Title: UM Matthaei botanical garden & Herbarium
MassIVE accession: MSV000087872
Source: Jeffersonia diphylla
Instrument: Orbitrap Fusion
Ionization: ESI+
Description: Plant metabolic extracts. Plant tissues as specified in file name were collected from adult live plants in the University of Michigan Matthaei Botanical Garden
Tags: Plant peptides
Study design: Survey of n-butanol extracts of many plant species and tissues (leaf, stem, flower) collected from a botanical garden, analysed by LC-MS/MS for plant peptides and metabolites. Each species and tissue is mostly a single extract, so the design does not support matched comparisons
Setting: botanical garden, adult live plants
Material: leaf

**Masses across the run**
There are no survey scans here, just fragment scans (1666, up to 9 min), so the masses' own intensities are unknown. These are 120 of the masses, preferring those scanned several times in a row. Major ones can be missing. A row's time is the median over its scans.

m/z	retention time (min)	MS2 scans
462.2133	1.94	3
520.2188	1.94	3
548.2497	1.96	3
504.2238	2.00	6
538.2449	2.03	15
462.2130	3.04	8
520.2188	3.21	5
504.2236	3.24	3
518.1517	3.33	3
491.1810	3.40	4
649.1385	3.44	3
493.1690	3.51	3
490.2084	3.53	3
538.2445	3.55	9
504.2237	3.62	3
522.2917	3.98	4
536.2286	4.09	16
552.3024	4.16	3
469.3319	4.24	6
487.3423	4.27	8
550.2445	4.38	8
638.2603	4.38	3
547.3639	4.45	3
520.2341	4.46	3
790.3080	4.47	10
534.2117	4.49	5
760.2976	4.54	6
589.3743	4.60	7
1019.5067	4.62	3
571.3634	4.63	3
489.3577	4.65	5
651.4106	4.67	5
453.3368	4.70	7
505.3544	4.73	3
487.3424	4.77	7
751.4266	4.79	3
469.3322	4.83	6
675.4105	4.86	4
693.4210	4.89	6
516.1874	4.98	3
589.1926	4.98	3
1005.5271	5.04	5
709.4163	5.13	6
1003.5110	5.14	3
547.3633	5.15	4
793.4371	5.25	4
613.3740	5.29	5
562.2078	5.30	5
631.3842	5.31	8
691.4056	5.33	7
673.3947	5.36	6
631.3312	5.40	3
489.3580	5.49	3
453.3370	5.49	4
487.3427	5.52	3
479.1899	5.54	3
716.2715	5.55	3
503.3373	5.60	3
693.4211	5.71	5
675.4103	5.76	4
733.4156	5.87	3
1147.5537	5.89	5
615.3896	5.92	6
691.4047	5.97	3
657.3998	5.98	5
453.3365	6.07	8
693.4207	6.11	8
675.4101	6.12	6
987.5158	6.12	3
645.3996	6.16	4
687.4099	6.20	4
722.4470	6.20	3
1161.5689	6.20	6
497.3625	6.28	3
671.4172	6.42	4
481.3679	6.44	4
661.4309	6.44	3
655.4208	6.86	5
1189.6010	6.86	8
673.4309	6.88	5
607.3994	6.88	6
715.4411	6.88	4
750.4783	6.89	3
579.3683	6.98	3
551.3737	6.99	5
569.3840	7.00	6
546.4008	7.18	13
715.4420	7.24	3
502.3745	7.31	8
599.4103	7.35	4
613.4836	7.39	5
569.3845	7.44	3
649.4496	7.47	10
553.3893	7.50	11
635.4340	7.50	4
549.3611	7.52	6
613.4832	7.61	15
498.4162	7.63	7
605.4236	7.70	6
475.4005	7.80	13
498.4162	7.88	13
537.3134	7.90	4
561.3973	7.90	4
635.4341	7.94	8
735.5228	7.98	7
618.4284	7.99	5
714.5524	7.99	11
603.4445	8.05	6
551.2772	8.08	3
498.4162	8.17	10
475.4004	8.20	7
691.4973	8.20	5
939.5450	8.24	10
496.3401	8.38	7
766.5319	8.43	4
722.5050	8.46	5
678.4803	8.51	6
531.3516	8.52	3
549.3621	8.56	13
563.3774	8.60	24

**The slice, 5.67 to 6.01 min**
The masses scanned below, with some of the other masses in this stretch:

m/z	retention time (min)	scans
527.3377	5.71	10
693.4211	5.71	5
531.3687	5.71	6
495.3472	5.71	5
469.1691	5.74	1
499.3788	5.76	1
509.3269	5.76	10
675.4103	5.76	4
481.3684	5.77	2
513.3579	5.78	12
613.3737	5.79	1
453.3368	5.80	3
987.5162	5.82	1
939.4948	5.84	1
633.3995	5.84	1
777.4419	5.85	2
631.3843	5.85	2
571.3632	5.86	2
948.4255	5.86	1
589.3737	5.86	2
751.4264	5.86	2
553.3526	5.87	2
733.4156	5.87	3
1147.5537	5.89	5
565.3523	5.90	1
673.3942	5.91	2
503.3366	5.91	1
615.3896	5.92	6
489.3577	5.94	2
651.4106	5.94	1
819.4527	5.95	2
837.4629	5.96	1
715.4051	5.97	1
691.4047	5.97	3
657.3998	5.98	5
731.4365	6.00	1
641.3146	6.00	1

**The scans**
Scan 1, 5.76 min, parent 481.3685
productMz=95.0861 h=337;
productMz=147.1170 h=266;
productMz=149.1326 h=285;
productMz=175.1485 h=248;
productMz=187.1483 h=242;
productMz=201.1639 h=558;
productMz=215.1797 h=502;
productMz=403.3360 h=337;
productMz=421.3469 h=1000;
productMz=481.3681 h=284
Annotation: The ion is C32H49O3+. Class: Prenol lipids.
Peaks:
  95.0861: C7H11+
  175.1485: C13H19+
  215.1797: C16H23+
  403.3360: C30H43+
  421.3469: C30H45O+
  481.3681: C32H49O3+ (precursor)

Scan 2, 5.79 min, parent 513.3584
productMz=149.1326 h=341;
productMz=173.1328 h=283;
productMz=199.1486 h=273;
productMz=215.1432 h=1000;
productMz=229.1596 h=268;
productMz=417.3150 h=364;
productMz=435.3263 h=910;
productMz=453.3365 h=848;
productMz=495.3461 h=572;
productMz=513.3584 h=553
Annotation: The ion is C32H49O5+.
Peaks:
  199.1486: C15H19+
  215.1432: C15H19O+
  229.1596: C16H21O+
  417.3150: C30H41O+
  435.3263: C30H43O2+
  453.3365: C30H45O3+
  495.3461: C32H47O4+
  513.3584: C32H49O5+ (precursor)

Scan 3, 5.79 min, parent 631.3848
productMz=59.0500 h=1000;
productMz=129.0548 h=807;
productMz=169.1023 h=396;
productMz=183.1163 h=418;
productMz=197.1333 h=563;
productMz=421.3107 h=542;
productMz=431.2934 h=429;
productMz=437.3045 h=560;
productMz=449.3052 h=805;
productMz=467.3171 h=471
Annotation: The ion is C36H55O9+.
Peaks:
  59.0500: C3H7O+
  129.0548: C6H9O3+
  169.1023: C13H13+
  183.1163: C14H15+
  197.1333: C15H17+
  421.3107: C29H41O2+
  437.3045: C29H41O3+
  449.3052: C30H41O3+
  467.3171: C30H43O4+

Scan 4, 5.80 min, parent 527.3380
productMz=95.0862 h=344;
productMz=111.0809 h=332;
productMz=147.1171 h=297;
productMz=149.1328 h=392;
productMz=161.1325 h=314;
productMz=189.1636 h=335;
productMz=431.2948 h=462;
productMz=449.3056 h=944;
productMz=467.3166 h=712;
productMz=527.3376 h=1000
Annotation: The ion is C32H47O6+.
Peaks:
  95.0862: C7H11+
  111.0809: C7H11O+
  431.2948: C30H39O2+
  449.3056: C30H41O3+
  467.3166: C30H43O4+
  527.3376: C32H47O6+ (precursor)

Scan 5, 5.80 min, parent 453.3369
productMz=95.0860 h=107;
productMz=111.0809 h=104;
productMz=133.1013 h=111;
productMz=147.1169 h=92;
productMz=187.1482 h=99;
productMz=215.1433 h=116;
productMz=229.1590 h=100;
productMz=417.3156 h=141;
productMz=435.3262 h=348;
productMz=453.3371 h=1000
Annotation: The ion is C30H45O3+.
Peaks:
  95.0860: C7H11+
  111.0809: C7H11O+
  215.1433: C15H19O+
  229.1590: C16H21O+
  417.3156: C30H41O+
  435.3262: C30H43O2+
  453.3371: C30H45O3+ (precursor)

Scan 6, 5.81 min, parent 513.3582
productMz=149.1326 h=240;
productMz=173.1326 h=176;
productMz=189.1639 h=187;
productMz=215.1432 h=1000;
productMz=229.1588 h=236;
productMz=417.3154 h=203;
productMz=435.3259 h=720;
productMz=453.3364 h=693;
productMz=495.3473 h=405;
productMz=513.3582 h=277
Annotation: The ion is C32H49O5+.
Peaks:
  215.1432: C15H19O+
  229.1588: C16H21O+
  417.3154: C30H41O+
  435.3259: C30H43O2+
  453.3364: C30H45O3+
  495.3473: C32H47O4+
  513.3582: C32H49O5+ (precursor)

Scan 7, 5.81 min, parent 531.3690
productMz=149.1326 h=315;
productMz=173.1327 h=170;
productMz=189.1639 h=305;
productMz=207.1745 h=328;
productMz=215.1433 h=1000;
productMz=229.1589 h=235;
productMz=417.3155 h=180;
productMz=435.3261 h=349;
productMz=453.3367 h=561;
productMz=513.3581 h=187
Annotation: The ion is C32H51O6+.
Peaks:
  207.1745: C14H23O+
  215.1433: C15H19O+
  229.1589: C16H21O+
  417.3155: C30H41O+
  435.3261: C30H43O2+
  453.3367: C30H45O3+
  513.3581: C32H49O5+

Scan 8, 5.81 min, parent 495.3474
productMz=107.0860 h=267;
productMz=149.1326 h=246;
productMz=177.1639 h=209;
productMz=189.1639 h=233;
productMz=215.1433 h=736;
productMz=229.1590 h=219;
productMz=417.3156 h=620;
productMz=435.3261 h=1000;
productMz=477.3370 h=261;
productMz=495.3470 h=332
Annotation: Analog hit: 2a-Acetoxy-3,22-stictandione | CC(=O)OC1CC2(C)C(CCC3(C)C2CCC2C4(C)CCC(C)(C)C(=O)C4CCC23C)C(C)(C)C1=O | [M+H]+ | delta -4.0313 | -H4. Ion C32H47O4+, neutral C32H46O4. The formula is firmer than the structure.
Peaks:
  107.0860: C8H11+
  177.1639: C13H21+
  215.1433: C15H19O+
  229.1590: C16H21O+
  417.3156: C30H41O+
  435.3261: C30H43O2+
  495.3470: C32H47O4+ (precursor)

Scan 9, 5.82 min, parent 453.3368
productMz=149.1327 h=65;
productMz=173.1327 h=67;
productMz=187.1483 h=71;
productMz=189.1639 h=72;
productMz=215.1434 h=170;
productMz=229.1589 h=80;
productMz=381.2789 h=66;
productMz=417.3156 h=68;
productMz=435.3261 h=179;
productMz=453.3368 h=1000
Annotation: The ion is C30H45O3+.
Peaks:
  215.1434: C15H19O+
  229.1589: C16H21O+
  381.2789: C26H37O2+
  417.3156: C30H41O+
  435.3261: C30H43O2+
  453.3368: C30H45O3+ (precursor)

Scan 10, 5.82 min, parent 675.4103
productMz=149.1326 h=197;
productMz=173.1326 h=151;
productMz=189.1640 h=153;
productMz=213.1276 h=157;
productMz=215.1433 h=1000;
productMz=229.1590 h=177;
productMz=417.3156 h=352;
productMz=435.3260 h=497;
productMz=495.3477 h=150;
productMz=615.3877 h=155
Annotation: The ion is C38H59O10+.
Peaks:
  213.1276: C15H17O+
  215.1433: C15H19O+
  229.1590: C16H21O+
  417.3156: C30H41O+
  435.3260: C30H43O2+
  495.3477: C32H47O4+
  615.3877: C36H55O8+

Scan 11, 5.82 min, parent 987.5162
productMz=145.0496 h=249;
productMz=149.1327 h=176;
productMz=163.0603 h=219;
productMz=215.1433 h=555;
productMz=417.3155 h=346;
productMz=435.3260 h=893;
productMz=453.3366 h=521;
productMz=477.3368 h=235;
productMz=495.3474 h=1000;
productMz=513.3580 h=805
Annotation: C49H79O20+; most likely C49H78O20 as [M+H]+. No structure assigned.
Peaks:
  145.0496: C6H9O4+
  163.0603: C6H11O5+
  215.1433: C15H19O+
  417.3155: C30H41O+
  435.3260: C30H43O2+
  453.3366: C30H45O3+
  477.3368: C32H45O3+
  495.3474: C32H47O4+
  513.3580: C32H49O5+

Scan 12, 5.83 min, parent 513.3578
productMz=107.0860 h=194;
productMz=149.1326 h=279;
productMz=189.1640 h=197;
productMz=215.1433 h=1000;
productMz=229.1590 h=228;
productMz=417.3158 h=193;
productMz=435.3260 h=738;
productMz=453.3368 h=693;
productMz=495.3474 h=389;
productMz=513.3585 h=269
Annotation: The ion is C32H49O5+. May be an in-source fragment.
Peaks:
  107.0860: C8H11+
  215.1433: C15H19O+
  229.1590: C16H21O+
  417.3158: C30H41O+
  435.3260: C30H43O2+
  453.3368: C30H45O3+
  495.3474: C32H47O4+
  513.3585: C32H49O5+ (precursor)

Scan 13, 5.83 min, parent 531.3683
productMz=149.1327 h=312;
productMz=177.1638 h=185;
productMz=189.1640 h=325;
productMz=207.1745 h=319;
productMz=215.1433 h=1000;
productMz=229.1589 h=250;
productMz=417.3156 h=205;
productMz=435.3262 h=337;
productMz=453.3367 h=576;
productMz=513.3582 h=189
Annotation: The ion is C32H51O6+.
Peaks:
  177.1638: C13H21+
  207.1745: C14H23O+
  215.1433: C15H19O+
  229.1589: C16H21O+
  417.3156: C30H41O+
  435.3262: C30H43O2+
  453.3367: C30H45O3+
  513.3582: C32H49O5+

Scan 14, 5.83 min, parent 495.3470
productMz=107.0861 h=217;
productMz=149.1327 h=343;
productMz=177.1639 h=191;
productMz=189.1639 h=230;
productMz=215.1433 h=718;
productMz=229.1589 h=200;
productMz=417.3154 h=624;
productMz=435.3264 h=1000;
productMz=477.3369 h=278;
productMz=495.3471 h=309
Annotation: The ion is C32H47O4+. May be an in-source fragment.
Peaks:
  107.0861: C8H11+
  177.1639: C13H21+
  215.1433: C15H19O+
  229.1589: C16H21O+
  417.3154: C30H41O+
  435.3264: C30H43O2+
  477.3369: C32H45O3+
  495.3471: C32H47O4+ (precursor)

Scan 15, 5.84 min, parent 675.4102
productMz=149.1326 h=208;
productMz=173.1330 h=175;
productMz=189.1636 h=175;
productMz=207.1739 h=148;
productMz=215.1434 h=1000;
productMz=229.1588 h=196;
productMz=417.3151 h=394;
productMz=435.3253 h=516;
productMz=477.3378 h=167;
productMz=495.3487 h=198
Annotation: The ion is C38H59O10+.
Peaks:
  207.1739: C14H23O+
  215.1434: C15H19O+
  229.1588: C16H21O+
  417.3151: C30H41O+
  435.3253: C30H43O2+
  477.3378: C32H45O3+
  495.3487: C32H47O4+

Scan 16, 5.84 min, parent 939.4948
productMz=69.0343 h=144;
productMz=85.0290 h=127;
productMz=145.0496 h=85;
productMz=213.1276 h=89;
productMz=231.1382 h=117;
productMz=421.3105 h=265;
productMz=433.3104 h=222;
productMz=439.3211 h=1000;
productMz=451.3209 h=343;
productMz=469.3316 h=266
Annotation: The ion is C48H75O18+.
Peaks:
  69.0343: C4H5O+
  85.0290: C4H5O2+
  145.0496: C6H9O4+
  213.1276: C15H17O+
  231.1382: C15H19O2+
  421.3105: C29H41O2+
  433.3104: C30H41O2+
  439.3211: C29H43O3+
  451.3209: C30H43O3+
  469.3316: C30H45O4+

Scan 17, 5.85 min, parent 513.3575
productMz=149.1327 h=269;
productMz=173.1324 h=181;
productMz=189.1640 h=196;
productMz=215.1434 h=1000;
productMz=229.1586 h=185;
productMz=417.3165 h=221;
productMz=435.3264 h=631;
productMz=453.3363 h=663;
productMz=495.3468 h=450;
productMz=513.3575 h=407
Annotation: The ion is C32H49O5+. May be an in-source fragment.
Peaks:
  215.1434: C15H19O+
  229.1586: C16H21O+
  417.3165: C30H41O+
  435.3264: C30H43O2+
  453.3363: C30H45O3+
  495.3468: C32H47O4+
  513.3575: C32H49O5+ (precursor)

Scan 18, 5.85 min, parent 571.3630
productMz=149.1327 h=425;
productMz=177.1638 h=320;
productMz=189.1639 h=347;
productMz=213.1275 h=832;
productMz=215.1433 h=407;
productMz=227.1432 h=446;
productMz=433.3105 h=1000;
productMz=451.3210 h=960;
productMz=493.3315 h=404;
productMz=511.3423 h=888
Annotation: C34H51O7+; most likely C34H50O7 as [M+H]+. No structure assigned.
Peaks:
  177.1638: C13H21+
  213.1275: C15H17O+
  215.1433: C15H19O+
  227.1432: C16H19O+
  433.3105: C30H41O2+
  451.3210: C30H43O3+
  493.3315: C32H45O4+
  511.3423: C32H47O5+

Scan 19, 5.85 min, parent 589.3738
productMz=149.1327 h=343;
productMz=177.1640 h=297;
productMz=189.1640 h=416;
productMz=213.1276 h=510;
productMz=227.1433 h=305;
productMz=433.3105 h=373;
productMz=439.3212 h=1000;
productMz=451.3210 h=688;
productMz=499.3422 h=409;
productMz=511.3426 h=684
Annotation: C34H53O8+; most likely C34H52O8 as [M+H]+. No structure assigned.
Peaks:
  177.1640: C13H21+
  213.1276: C15H17O+
  227.1433: C16H19O+
  439.3212: C29H43O3+
  451.3210: C30H43O3+
  499.3422: C31H47O5+
  511.3426: C32H47O5+

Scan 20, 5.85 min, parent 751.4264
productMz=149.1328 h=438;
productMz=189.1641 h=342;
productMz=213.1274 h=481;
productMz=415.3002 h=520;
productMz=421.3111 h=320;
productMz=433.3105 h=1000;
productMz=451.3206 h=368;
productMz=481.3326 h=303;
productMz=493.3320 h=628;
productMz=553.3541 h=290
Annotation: C40H63O13+; most likely C40H62O13 as [M+H]+. No structure assigned.
Peaks:
  213.1274: C15H17O+
  421.3111: C29H41O2+
  433.3105: C30H41O2+
  451.3206: C30H43O3+
  481.3326: C31H45O4+
  493.3320: C32H45O4+
  553.3541: C34H49O6+

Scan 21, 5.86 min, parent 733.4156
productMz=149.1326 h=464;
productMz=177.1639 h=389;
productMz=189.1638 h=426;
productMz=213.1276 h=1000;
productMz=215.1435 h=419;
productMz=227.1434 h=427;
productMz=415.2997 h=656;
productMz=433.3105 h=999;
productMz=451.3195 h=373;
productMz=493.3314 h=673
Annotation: Elutes with scan 20, and together they fit one molecule, C40H62O13, as [M+H]+ there and [M+H-H2O]+ here. So this ion is probably C40H61O12+.
Peaks:
  177.1639: C13H21+
  213.1276: C15H17O+
  215.1435: C15H19O+
  227.1434: C16H19O+
  415.2997: C30H39O+
  433.3105: C30H41O2+
  451.3195: C30H43O3+
  493.3314: C32H45O4+

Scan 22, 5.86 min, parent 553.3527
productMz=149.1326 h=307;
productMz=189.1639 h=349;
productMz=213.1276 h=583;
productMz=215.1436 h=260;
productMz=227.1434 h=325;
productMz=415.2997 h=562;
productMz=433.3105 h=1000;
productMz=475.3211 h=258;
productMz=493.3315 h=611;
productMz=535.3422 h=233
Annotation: Elutes with scan 18, and the two masses fit one molecule, C34H50O7, as [M+H]+ there and [M+H-H2O]+ here. So this ion is probably C34H49O6+.
Peaks:
  213.1276: C15H17O+
  215.1436: C15H19O+
  227.1434: C16H19O+
  415.2997: C30H39O+
  433.3105: C30H41O2+
  475.3211: C32H43O3+
  493.3315: C32H45O4+
  535.3422: C34H47O5+

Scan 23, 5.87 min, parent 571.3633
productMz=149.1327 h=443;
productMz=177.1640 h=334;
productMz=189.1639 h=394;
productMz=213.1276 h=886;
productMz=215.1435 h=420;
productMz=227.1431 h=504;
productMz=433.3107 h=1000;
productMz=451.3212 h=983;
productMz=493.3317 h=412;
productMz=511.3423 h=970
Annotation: Appears at about the same time as scan 19, and together they fit one molecule, C34H52O8, as [M+H]+ there and [M+H-H2O]+ here. The ion is then C34H51O7+.
Peaks:
  177.1640: C13H21+
  213.1276: C15H17O+
  215.1435: C15H19O+
  227.1431: C16H19O+
  433.3107: C30H41O2+
  451.3212: C30H43O3+
  493.3317: C32H45O4+
  511.3423: C32H47O5+

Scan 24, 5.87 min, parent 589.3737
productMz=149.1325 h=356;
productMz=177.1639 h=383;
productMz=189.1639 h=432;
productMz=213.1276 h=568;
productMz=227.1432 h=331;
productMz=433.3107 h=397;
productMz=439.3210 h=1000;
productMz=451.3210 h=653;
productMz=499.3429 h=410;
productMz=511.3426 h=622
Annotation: C34H53O8+; most likely C34H52O8 as [M+H]+. No structure assigned.
Peaks:
  177.1639: C13H21+
  213.1276: C15H17O+
  227.1432: C16H19O+
  439.3210: C29H43O3+
  451.3210: C30H43O3+
  499.3429: C31H47O5+
  511.3426: C32H47O5+

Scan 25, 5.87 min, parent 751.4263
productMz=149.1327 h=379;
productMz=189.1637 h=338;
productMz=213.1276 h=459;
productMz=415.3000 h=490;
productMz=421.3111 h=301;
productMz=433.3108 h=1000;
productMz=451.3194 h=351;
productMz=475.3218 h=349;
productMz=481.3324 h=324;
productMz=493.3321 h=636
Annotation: C40H63O13+; most likely C40H62O13 as [M+H]+. No structure assigned.
Peaks:
  213.1276: C15H17O+
  421.3111: C29H41O2+
  433.3108: C30H41O2+
  451.3194: C30H43O3+
  481.3324: C31H45O4+
  493.3321: C32H45O4+

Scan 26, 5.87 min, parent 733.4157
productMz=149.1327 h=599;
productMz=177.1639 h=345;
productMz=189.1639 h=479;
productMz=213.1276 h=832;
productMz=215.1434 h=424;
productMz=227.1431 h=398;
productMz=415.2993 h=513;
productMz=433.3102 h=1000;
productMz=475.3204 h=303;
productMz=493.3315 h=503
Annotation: Appears at about the same time as scan 20, and together they fit one molecule, C40H62O13, as [M+H]+ there and [M+H-H2O]+ here. So this ion is probably C40H61O12+.
Peaks:
  177.1639: C13H21+
  213.1276: C15H17O+
  215.1434: C15H19O+
  227.1431: C16H19O+
  415.2993: C30H39O+
  433.3102: C30H41O2+
  475.3204: C32H43O3+
  493.3315: C32H45O4+

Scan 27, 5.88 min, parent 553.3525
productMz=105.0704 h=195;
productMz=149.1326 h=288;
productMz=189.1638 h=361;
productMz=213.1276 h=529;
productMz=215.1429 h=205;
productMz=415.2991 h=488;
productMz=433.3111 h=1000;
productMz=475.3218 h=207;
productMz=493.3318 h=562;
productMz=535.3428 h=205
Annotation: Elutes with scan 18, and the two masses fit one molecule, C34H50O7, as [M+H]+ there and [M+H-H2O]+ here. So this ion is probably C34H49O6+.
Peaks:
  105.0704: C8H9+
  213.1276: C15H17O+
  215.1429: C15H19O+
  415.2991: C30H39O+
  433.3111: C30H41O2+
  475.3218: C32H43O3+
  493.3318: C32H45O4+
  535.3428: C34H47O5+

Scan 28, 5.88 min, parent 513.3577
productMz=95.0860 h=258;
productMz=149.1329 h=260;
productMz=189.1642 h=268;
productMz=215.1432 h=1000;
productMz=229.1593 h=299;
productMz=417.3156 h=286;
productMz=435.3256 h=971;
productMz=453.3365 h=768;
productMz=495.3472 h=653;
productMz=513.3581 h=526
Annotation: The ion is C32H49O5+. May be an in-source fragment.
Peaks:
  95.0860: C7H11+
  215.1432: C15H19O+
  229.1593: C16H21O+
  417.3156: C30H41O+
  435.3256: C30H43O2+
  453.3365: C30H45O3+
  495.3472: C32H47O4+
  513.3581: C32H49O5+ (precursor)

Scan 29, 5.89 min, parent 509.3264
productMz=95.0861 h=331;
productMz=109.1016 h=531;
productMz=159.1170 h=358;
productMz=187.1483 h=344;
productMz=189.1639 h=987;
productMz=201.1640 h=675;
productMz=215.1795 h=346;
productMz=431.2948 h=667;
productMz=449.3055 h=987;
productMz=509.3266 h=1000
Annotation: Best ion formula, uncertain: C32H45O5+.
Peaks:
  95.0861: C7H11+
  109.1016: C8H13+
  215.1795: C16H23+
  431.2948: C30H39O2+
  449.3055: C30H41O3+
  509.3266: C32H45O5+ (precursor)

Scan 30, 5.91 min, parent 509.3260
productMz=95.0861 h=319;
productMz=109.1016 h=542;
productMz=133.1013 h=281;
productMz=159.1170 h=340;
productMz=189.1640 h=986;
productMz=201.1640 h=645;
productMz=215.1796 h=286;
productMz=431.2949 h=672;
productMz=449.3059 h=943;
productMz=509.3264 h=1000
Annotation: Best ion formula, uncertain: C32H45O5+.
Peaks:
  95.0861: C7H11+
  109.1016: C8H13+
  215.1796: C16H23+
  431.2949: C30H39O2+
  449.3059: C30H41O3+
  509.3264: C32H45O5+ (precursor)

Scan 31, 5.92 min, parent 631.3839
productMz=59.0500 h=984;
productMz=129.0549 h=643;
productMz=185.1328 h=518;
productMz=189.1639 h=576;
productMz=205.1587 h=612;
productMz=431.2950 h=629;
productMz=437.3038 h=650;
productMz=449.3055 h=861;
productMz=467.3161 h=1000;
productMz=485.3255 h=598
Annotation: The ion is C36H55O9+.
Peaks:
  59.0500: C3H7O+
  129.0549: C6H9O3+
  185.1328: C14H17+
  437.3038: C29H41O3+
  449.3055: C30H41O3+
  467.3161: C30H43O4+
  485.3255: C30H45O5+

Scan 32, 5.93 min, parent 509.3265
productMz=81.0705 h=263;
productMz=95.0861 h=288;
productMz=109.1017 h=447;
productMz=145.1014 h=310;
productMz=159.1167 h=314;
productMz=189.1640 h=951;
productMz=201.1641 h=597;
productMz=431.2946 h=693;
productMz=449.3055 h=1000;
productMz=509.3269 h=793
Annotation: Best ion formula, uncertain: C32H45O5+.
Peaks:
  81.0705: C6H9+
  95.0861: C7H11+
  109.1017: C8H13+
  145.1014: C11H13+
  431.2946: C30H39O2+
  449.3055: C30H41O3+
  509.3269: C32H45O5+ (precursor)

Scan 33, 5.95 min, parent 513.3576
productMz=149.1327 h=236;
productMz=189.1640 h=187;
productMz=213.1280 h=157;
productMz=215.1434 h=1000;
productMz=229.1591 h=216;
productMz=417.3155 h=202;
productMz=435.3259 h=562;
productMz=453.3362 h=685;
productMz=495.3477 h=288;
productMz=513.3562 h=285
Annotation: The ion is C32H49O5+. May be an in-source fragment.
Peaks:
  213.1280: C15H17O+
  215.1434: C15H19O+
  229.1591: C16H21O+
  417.3155: C30H41O+
  435.3259: C30H43O2+
  453.3362: C30H45O3+
  495.3477: C32H47O4+
  513.3562: C32H49O5+ (precursor)

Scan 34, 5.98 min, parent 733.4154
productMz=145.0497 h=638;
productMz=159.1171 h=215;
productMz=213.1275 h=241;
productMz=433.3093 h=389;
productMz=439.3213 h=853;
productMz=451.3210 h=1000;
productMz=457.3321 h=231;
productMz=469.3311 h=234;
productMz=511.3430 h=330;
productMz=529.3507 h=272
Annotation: Appears at about the same time as scan 20, and the two masses fit one molecule, C40H62O13, as [M+H]+ there and [M+H-H2O]+ here. The ion is then C40H61O12+.
Peaks:
  145.0497: C6H9O4+
  213.1275: C15H17O+
  433.3093: C30H41O2+
  439.3213: C29H43O3+
  451.3210: C30H43O3+
  457.3321: C29H45O4+
  469.3311: C30H45O4+
  511.3430: C32H47O5+
  529.3507: C32H49O6+
Ranked candidates for C40H60O12 [M+H]+:
  CC1(C)C(OC2OCC(O)C(O)C2OC2OC(CO)C(O)C2O)CCC2(C)C1CCC1(C)C2C=CC2=C3C4(CCC(C)(OC4=O)C3(C)O)CCC21C (20%)
  none of these (80%)

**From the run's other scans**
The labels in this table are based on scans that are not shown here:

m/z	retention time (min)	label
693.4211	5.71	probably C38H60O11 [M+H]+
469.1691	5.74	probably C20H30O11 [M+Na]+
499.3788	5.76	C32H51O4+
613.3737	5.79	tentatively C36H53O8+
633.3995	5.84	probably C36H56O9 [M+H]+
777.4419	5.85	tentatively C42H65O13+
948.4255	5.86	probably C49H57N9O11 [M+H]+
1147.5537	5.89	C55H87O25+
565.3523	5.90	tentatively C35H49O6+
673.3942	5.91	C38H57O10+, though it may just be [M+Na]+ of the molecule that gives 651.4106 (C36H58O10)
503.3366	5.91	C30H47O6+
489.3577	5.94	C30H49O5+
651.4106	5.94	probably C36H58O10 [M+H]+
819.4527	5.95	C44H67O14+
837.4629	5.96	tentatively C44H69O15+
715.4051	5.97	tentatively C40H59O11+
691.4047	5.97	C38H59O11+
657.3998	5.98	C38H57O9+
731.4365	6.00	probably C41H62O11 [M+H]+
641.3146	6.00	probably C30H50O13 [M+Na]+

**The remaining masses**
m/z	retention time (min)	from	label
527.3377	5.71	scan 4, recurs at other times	C32H47O6+ (perhaps background, or a peak's tail)
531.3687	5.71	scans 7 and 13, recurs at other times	C32H51O6+ (perhaps background, or a peak's tail)
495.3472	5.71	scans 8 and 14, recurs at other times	probably C32H46O4 [M+H]+ (perhaps background, or a peak's tail)
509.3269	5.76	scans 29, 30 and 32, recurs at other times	tentatively C32H45O5+ (perhaps background, or a peak's tail)
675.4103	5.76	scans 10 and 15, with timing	probably [M+H-H2O]+ of the molecule that gives 693.4211 (C38H60O11)
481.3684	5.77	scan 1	C32H49O3+
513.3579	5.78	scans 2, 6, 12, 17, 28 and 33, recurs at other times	C32H49O5+ (perhaps background, or a peak's tail)
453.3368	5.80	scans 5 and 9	C30H45O3+
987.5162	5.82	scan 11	probably C49H78O20 [M+H]+
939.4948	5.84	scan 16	C48H75O18+
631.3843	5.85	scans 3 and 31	C36H55O9+
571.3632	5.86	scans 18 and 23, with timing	probably [M+H-H2O]+ of the molecule that gives 589.3737 (C34H52O8)
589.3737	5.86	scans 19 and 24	probably C34H52O8 [M+H]+
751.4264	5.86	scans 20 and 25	probably C40H62O13 [M+H]+
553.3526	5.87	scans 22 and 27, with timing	probably [M+H-2H2O]+ of the molecule that gives 589.3737 (C34H52O8)
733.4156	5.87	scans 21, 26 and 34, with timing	probably [M+H-H2O]+ of the molecule that gives 751.4264 (C40H62O13)
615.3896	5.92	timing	probably [M+H-H2O]+ of the molecule that gives 633.3995 (C36H56O9)

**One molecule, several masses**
- At 5.71 min, 2 masses probably come from one molecule, C38H60O11: 693.4211 [M+H]+ and 675.4103 [M+H-H2O]+.
- At 5.84 min, 2 masses probably come from one molecule, C36H56O9: 633.3995 [M+H]+ and 615.3896 [M+H-H2O]+.
- At 5.86 min, 3 masses probably come from one molecule, C34H52O8: 589.3737 [M+H]+, 571.3632 [M+H-H2O]+ and 553.3526 [M+H-2H2O]+.
- At 5.86 min, 2 masses probably come from one molecule, C40H62O13: 751.4264 [M+H]+ and 733.4156 [M+H-H2O]+.